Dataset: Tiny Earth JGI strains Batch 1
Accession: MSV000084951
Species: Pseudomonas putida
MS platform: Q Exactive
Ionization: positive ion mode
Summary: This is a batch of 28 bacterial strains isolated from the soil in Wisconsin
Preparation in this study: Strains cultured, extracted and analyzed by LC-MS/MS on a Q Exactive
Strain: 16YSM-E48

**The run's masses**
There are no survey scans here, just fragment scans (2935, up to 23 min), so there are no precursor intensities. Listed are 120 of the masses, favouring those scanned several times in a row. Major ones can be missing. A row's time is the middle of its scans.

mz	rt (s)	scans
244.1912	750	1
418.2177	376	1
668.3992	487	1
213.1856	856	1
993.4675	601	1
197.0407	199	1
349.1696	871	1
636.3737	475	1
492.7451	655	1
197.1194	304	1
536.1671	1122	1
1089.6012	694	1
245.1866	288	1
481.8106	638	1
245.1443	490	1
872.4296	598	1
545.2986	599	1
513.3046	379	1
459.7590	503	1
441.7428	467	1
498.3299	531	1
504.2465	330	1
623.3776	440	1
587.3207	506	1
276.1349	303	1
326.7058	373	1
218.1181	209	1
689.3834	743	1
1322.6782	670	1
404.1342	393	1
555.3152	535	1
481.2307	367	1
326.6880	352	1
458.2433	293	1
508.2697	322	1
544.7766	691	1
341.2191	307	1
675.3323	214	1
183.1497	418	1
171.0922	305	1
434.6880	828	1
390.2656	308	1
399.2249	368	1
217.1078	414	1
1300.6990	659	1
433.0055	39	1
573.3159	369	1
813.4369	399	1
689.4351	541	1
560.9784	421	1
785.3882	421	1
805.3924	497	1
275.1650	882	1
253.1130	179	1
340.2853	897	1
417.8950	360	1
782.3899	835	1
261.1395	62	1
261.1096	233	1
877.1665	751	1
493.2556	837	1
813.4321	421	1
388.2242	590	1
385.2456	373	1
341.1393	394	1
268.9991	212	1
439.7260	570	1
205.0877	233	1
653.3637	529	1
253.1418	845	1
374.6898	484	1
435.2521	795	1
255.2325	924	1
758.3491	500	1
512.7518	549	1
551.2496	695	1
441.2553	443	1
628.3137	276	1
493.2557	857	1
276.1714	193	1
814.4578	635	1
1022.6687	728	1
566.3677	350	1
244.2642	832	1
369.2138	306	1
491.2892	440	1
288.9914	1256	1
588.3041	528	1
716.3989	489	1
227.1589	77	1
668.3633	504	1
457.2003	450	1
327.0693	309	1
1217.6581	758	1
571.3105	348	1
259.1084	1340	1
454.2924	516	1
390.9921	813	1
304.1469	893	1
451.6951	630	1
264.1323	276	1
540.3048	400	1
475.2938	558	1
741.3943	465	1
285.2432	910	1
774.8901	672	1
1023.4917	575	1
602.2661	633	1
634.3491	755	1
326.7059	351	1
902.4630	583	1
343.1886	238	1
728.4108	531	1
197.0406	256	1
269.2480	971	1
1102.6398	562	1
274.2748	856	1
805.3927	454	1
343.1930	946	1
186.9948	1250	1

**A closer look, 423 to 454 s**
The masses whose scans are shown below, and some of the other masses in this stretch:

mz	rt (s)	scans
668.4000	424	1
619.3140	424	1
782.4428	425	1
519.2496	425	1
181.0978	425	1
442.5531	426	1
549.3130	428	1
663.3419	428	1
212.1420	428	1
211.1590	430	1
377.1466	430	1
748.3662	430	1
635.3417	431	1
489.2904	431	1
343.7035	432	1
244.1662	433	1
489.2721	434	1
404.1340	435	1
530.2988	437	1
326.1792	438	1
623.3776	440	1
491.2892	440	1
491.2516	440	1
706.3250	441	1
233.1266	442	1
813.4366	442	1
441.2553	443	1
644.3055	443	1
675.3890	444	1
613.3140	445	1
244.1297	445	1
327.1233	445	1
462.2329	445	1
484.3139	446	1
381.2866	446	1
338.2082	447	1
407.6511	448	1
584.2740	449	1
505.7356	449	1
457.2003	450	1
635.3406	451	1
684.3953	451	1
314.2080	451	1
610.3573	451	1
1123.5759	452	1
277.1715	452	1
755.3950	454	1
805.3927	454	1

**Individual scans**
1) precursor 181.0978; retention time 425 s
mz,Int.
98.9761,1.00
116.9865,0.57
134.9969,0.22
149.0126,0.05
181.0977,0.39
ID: Tentative composition C9H13N2O2+. Possibly formed in the source. Much of the strong signal is not assigned to this ion.

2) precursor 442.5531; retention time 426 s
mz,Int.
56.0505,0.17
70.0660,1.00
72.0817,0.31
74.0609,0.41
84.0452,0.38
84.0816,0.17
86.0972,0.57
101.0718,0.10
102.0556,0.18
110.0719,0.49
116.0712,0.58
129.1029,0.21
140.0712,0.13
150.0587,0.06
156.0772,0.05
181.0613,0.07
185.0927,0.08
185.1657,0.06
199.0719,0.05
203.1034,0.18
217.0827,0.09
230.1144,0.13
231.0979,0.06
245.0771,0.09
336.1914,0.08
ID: Low-mass fragments fit 156.0772 C6H10N3O2+, 140.0712 C7H10NO2+, 129.1029 C6H13N2O+, 116.0712 C5H10NO2+, 110.0719 C5H8N3+, 102.0556 C4H8NO2+, 101.0718 C4H9N2O+, 86.0972 C5H12N+, 84.0452 C4H6NO+.

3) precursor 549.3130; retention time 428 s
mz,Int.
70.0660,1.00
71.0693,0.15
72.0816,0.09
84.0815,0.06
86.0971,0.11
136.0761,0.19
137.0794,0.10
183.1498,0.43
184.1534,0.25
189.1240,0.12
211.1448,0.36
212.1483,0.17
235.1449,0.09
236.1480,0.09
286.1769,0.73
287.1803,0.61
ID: Low-mass fragments fit 136.0761 C8H10NO+, 86.0971 C5H12N+, 84.0815 C5H10N+.

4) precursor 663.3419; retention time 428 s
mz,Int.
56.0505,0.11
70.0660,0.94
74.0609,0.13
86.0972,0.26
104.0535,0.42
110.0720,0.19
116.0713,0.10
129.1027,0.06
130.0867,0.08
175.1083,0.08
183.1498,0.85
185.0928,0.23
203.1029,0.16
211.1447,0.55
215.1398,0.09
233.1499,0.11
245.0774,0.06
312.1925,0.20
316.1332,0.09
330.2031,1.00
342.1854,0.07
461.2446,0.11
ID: Ion C28H51N6O10S+, likely [M+H]+ of C28H50N6O10S; structure open. (p = 0.87).
Assigned peaks: 56.0505 C3H6N+; 70.0660 C4H8N+; 74.0609 C3H8NO+; 86.0972 C5H12N+; 104.0535 C4H10NS+; 110.0720 C5H8N3+; 116.0713 C5H10NO2+; 129.1027 C6H13N2O+; 130.0867 C6H12NO2+; 175.1083 C7H15N2O3+; 183.1498 C10H19N2O+; 185.0928 C8H13N2O3+; 203.1029 C8H15N2O4+; 211.1447 C11H19N2O2+; 215.1398 C10H19N2O3+; 233.1499 C10H21N2O4+; 245.0774 C9H13N2O6+; 312.1925 C15H26N3O4+; 316.1332 C13H22N3O4S+; 330.2031 C15H28N3O5+; 342.1854 C16H28N3O3S+

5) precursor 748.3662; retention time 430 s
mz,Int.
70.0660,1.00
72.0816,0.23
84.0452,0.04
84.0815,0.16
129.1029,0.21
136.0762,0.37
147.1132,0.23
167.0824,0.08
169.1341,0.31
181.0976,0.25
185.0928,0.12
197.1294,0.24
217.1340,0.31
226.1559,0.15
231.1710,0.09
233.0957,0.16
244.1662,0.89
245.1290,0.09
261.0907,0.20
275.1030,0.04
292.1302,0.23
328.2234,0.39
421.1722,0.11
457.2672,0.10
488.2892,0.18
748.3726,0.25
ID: Low-mass fragments fit 169.1341 C9H17N2O+, 167.0824 C8H11N2O2+, 147.1132 C6H15N2O2+, 136.0762 C8H10NO+, 129.1029 C6H13N2O+, 84.0815 C5H10N+.

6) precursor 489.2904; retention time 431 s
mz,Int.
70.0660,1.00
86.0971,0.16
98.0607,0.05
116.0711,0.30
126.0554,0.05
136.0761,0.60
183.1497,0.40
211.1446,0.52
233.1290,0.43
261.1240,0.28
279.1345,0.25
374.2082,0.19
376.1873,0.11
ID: Low-mass fragments fit 136.0761 C8H10NO+, 116.0711 C5H10NO2+, 98.0607 C5H8NO+, 86.0971 C5H12N+.

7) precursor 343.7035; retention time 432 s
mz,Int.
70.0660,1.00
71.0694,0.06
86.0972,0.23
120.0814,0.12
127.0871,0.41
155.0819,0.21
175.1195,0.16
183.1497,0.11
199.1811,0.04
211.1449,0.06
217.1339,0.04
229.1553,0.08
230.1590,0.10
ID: Low-mass fragments fit 127.0871 C6H11N2O+, 120.0814 C8H10N+, 86.0972 C5H12N+.

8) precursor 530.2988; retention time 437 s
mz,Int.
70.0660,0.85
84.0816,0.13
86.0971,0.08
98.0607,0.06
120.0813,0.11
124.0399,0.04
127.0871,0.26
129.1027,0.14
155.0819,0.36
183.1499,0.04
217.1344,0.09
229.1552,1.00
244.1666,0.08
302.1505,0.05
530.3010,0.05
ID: Tentatively CCC(C)C(NC(=O)C1CCCN1C(=O)CNC(=O)C1CCCN1C(=O)C(N)Cc1ccccc1)C(=O)O or a related isomer (C27H39N5O6, [M+H]+). (p = 0.52). Class: Polypeptides.
Assigned peaks: 70.0660 C4H8N+; 84.0816 C5H10N+; 86.0971 C5H12N+; 98.0607 C5H8NO+; 120.0813 C8H10N+; 124.0399 C6H6NO2+; 127.0871 C6H11N2O+; 129.1027 C6H13N2O+; 155.0819 C7H11N2O2+; 183.1499 C10H19N2O+; 217.1344 C13H17N2O+; 229.1552 C11H21N2O3+; 244.1666 C11H22N3O3+; 302.1505 C16H20N3O3+; 530.3010 C27H40N5O6+ (precursor)
Ranked candidates for C27H39N5O6 [M+H]+: 0.26 CCC(C)C(NC(=O)C1CCCN1C(=O)CNC(=O)C1CCCN1C(=O)C(N)Cc1ccccc1)C(=O)O; 0.04 CC(C)CC(NC(=O)C1CCCN1C(=O)CNC(=O)C1CCCN1C(=O)C(N)Cc1ccccc1)C(=O)O (in silico); 0.70 none of these

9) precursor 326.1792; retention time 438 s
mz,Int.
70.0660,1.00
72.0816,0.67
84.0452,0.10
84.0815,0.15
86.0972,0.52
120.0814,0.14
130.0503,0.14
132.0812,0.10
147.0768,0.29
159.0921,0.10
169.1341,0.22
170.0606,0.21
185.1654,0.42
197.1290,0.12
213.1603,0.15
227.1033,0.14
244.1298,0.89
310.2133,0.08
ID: Low-mass fragments fit 169.1341 C9H17N2O+, 147.0768 C5H11N2O3+, 132.0812 C9H10N+, 130.0503 C5H8NO3+, 120.0814 C8H10N+, 86.0972 C5H12N+, 84.0815 C5H10N+, 84.0452 C4H6NO+.

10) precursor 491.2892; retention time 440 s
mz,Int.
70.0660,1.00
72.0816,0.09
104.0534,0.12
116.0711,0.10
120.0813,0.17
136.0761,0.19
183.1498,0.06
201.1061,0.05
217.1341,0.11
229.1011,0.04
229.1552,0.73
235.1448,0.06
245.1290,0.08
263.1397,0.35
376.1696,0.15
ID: Tentative composition C25H39N4O6+. (p = 0.69).
Assigned peaks: 70.0660 C4H8N+; 72.0816 C4H10N+; 116.0711 C5H10NO2+; 120.0813 C8H10N+; 136.0761 C8H10NO+; 183.1498 C10H19N2O+; 217.1341 C13H17N2O+; 229.1011 C18H13+; 229.1552 C11H21N2O3+; 235.1448 C13H19N2O2+; 245.1290 C14H17N2O2+; 263.1397 C14H19N2O3+

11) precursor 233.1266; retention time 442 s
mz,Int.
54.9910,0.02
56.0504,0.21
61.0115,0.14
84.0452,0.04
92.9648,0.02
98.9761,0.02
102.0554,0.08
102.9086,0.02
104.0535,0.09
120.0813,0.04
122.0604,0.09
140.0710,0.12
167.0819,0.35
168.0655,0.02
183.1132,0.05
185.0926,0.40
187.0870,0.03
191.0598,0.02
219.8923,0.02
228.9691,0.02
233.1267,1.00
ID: Tentative composition C11H18N2NaO2+. Possibly formed in the source. (p = 0.79).
Assigned peaks: 56.0504 C3H6N+; 84.0452 C4H6NO+; 102.0554 C4H8NO2+; 120.0813 C8H10N+; 122.0604 C7H8NO+; 140.0710 C7H10NO2+; 167.0819 C8H11N2O2+; 183.1132 C9H15N2O2+; 233.1267 C11H18N2NaO2+ (precursor)

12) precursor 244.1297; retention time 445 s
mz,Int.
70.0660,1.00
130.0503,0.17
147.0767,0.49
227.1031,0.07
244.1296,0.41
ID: [M+H]+ of C10H17N3O4; probably Pro-Gln, NC(=O)CCC(NC(=O)C1CCCN1)C(=O)O or a near isomer. (p = 0.87). Class: Carboxylic acids and derivatives.
Assigned peaks: 70.0660 C4H8N+; 130.0503 C5H8NO3+; 147.0767 C5H11N2O3+; 227.1031 C10H15N2O4+; 244.1296 C10H18N3O4+ (precursor)
Ranked candidates for C10H17N3O4 [M+H]+: 0.45 Pro-Gln, NC(=O)CCC(NC(=O)C1CCCN1)C(=O)O; 0.55 none of these

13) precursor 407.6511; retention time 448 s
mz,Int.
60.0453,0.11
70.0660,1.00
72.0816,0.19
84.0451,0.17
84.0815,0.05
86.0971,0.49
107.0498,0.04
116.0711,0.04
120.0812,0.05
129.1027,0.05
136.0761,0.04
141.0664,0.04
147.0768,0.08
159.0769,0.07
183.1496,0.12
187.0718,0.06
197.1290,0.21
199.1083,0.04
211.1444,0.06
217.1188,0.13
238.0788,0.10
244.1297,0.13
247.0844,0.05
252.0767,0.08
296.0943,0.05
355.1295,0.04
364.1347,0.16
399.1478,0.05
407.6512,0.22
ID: Low-mass fragments fit 159.0769 C6H11N2O3+, 147.0768 C5H11N2O3+, 129.1027 C6H13N2O+, 120.0812 C8H10N+, 86.0971 C5H12N+, 84.0451 C4H6NO+.

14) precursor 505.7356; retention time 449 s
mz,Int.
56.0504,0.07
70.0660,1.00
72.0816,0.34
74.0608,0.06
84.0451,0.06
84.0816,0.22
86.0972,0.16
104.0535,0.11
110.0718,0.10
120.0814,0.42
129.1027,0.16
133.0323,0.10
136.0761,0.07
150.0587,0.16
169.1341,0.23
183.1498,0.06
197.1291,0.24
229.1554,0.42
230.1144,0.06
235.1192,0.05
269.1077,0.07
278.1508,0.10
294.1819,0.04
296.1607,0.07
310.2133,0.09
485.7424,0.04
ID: Low-mass fragments fit 169.1341 C9H17N2O+, 136.0761 C8H10NO+, 129.1027 C6H13N2O+, 120.0814 C8H10N+, 110.0718 C5H8N3+, 86.0972 C5H12N+, 84.0816 C5H10N+, 84.0451 C4H6NO+.

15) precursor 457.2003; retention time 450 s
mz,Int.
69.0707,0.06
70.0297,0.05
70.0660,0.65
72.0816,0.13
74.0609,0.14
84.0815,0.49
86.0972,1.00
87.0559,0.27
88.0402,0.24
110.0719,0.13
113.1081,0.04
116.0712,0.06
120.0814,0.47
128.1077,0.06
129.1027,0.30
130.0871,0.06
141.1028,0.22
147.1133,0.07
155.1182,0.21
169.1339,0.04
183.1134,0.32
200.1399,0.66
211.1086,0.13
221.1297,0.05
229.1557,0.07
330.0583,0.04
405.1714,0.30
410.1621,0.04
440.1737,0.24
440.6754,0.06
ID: Precursor loses NH3 to 440.1737. Low-mass fragments fit 155.1182 C8H15N2O+, 147.1133 C6H15N2O2+, 141.1028 C7H13N2O+, 130.0871 C6H12NO2+, 129.1027 C6H13N2O+, 128.1077 C7H14NO+, 120.0814 C8H10N+, 116.0712 C5H10NO2+, 110.0719 C5H8N3+, 87.0559 C3H7N2O+, 86.0972 C5H12N+, 84.0815 C5H10N+.

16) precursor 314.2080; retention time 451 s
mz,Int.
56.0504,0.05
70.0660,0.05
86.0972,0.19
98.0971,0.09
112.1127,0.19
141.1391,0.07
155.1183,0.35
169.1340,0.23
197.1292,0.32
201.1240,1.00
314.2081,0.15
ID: Ion C15H28N3O4+, likely [M+H]+ of C15H27N3O4; structure open. (p = 0.78). Class: Carboxylic acids and derivatives.
Assigned peaks: 56.0504 C3H6N+; 70.0660 C4H8N+; 86.0972 C5H12N+; 98.0971 C6H12N+; 112.1127 C7H14N+; 141.1391 C8H17N2+; 155.1183 C8H15N2O+; 169.1340 C9H17N2O+; 197.1292 C10H17N2O2+; 201.1240 C9H17N2O3+; 314.2081 C15H28N3O4+ (precursor)

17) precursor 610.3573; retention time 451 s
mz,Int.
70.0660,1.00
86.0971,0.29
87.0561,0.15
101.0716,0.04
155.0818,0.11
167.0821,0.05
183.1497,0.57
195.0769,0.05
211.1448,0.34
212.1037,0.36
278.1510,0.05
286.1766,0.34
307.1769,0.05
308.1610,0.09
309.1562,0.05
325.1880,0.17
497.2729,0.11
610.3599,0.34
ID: Tentatively CCC(C)C(N)C(=O)N1CCCC1C(=O)NC(CC(N)=O)C(=O)N1CCCC1C(=O)NC(C(=O)NCC(=O)O)C(C)CC or a related isomer (C28H47N7O8, [M+H]+). (p = 0.52).
Assigned peaks: 70.0660 C4H8N+; 86.0971 C5H12N+; 87.0561 C3H7N2O+; 101.0716 C4H9N2O+; 155.0818 C7H11N2O2+; 167.0821 C8H11N2O2+; 183.1497 C10H19N2O+; 195.0769 C9H11N2O3+; 211.1448 C11H19N2O2+; 212.1037 C9H14N3O3+; 278.1510 C14H20N3O3+; 286.1766 C13H24N3O4+; 308.1610 C15H22N3O4+; 325.1880 C15H25N4O4+; 497.2729 C22H37N6O7+; 610.3599 C28H48N7O8+ (precursor)

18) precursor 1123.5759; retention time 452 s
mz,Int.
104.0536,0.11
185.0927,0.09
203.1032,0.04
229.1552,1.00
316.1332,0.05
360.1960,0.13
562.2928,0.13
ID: Tentative composition C48H87N10O16S2+. (p = 0.72).
Assigned peaks: 104.0536 C4H10NS+; 203.1032 C8H15N2O4+; 229.1552 C11H21N2O3+

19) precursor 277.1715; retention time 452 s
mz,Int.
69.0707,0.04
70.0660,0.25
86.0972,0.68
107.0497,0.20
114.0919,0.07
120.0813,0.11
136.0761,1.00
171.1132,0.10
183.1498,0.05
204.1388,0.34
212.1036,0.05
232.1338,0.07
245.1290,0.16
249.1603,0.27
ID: Low-mass fragments fit 171.1132 C8H15N2O2+, 120.0813 C8H10N+, 114.0919 C6H12NO+, 86.0972 C5H12N+.

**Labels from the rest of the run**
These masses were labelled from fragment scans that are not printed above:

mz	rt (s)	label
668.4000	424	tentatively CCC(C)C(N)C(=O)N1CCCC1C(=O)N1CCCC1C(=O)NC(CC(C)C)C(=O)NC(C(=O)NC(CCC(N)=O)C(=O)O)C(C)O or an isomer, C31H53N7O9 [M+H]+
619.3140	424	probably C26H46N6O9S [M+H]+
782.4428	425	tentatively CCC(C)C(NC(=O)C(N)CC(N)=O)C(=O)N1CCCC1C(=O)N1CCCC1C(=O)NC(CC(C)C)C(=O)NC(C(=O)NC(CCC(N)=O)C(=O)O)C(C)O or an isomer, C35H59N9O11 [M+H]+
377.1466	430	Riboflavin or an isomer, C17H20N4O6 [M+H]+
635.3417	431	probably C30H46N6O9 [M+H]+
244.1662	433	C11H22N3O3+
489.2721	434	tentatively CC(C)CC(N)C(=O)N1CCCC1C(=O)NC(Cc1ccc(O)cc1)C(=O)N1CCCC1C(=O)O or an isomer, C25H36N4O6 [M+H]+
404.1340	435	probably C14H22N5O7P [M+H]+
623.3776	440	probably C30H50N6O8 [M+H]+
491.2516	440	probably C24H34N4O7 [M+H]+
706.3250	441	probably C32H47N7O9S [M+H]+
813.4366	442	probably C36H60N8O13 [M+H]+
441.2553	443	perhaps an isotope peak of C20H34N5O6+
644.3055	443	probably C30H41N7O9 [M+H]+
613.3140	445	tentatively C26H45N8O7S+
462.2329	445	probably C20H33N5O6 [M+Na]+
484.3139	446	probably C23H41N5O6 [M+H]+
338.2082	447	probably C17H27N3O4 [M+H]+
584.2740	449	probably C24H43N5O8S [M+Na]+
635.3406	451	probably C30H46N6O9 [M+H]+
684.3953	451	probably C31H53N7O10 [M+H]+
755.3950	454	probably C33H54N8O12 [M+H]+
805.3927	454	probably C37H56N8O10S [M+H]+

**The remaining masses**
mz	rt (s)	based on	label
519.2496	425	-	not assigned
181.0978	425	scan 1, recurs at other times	tentatively C9H13N2O2+ (the spectrum may be mixed) (perhaps background, or a peak's tail)
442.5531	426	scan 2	not assigned
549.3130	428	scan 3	not assigned
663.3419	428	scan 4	probably C28H50N6O10S [M+H]+
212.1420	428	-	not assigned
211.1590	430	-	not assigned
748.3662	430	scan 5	not assigned
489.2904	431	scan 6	not assigned
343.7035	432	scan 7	not assigned
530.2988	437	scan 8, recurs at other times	tentatively CCC(C)C(NC(=O)C1CCCN1C(=O)CNC(=O)C1CCCN1C(=O)C(N)Cc1ccccc1)C(=O)O or an isomer, C27H39N5O6 [M+H]+ (perhaps background, or a peak's tail)
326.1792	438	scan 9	not assigned
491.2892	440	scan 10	tentatively C25H39N4O6+
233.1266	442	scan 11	tentatively C11H18N2NaO2+
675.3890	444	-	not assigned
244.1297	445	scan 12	likely Pro-Gln or an isomer, C10H17N3O4 [M+H]+
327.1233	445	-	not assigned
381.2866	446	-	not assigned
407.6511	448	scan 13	not assigned
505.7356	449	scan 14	not assigned
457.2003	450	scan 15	not assigned
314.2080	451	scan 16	probably C15H27N3O4 [M+H]+
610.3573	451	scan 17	tentatively CCC(C)C(N)C(=O)N1CCCC1C(=O)NC(CC(N)=O)C(=O)N1CCCC1C(=O)NC(C(=O)NCC(=O)O)C(C)CC or an isomer, C28H47N7O8 [M+H]+
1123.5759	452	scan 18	tentatively C48H87N10O16S2+
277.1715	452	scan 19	not assigned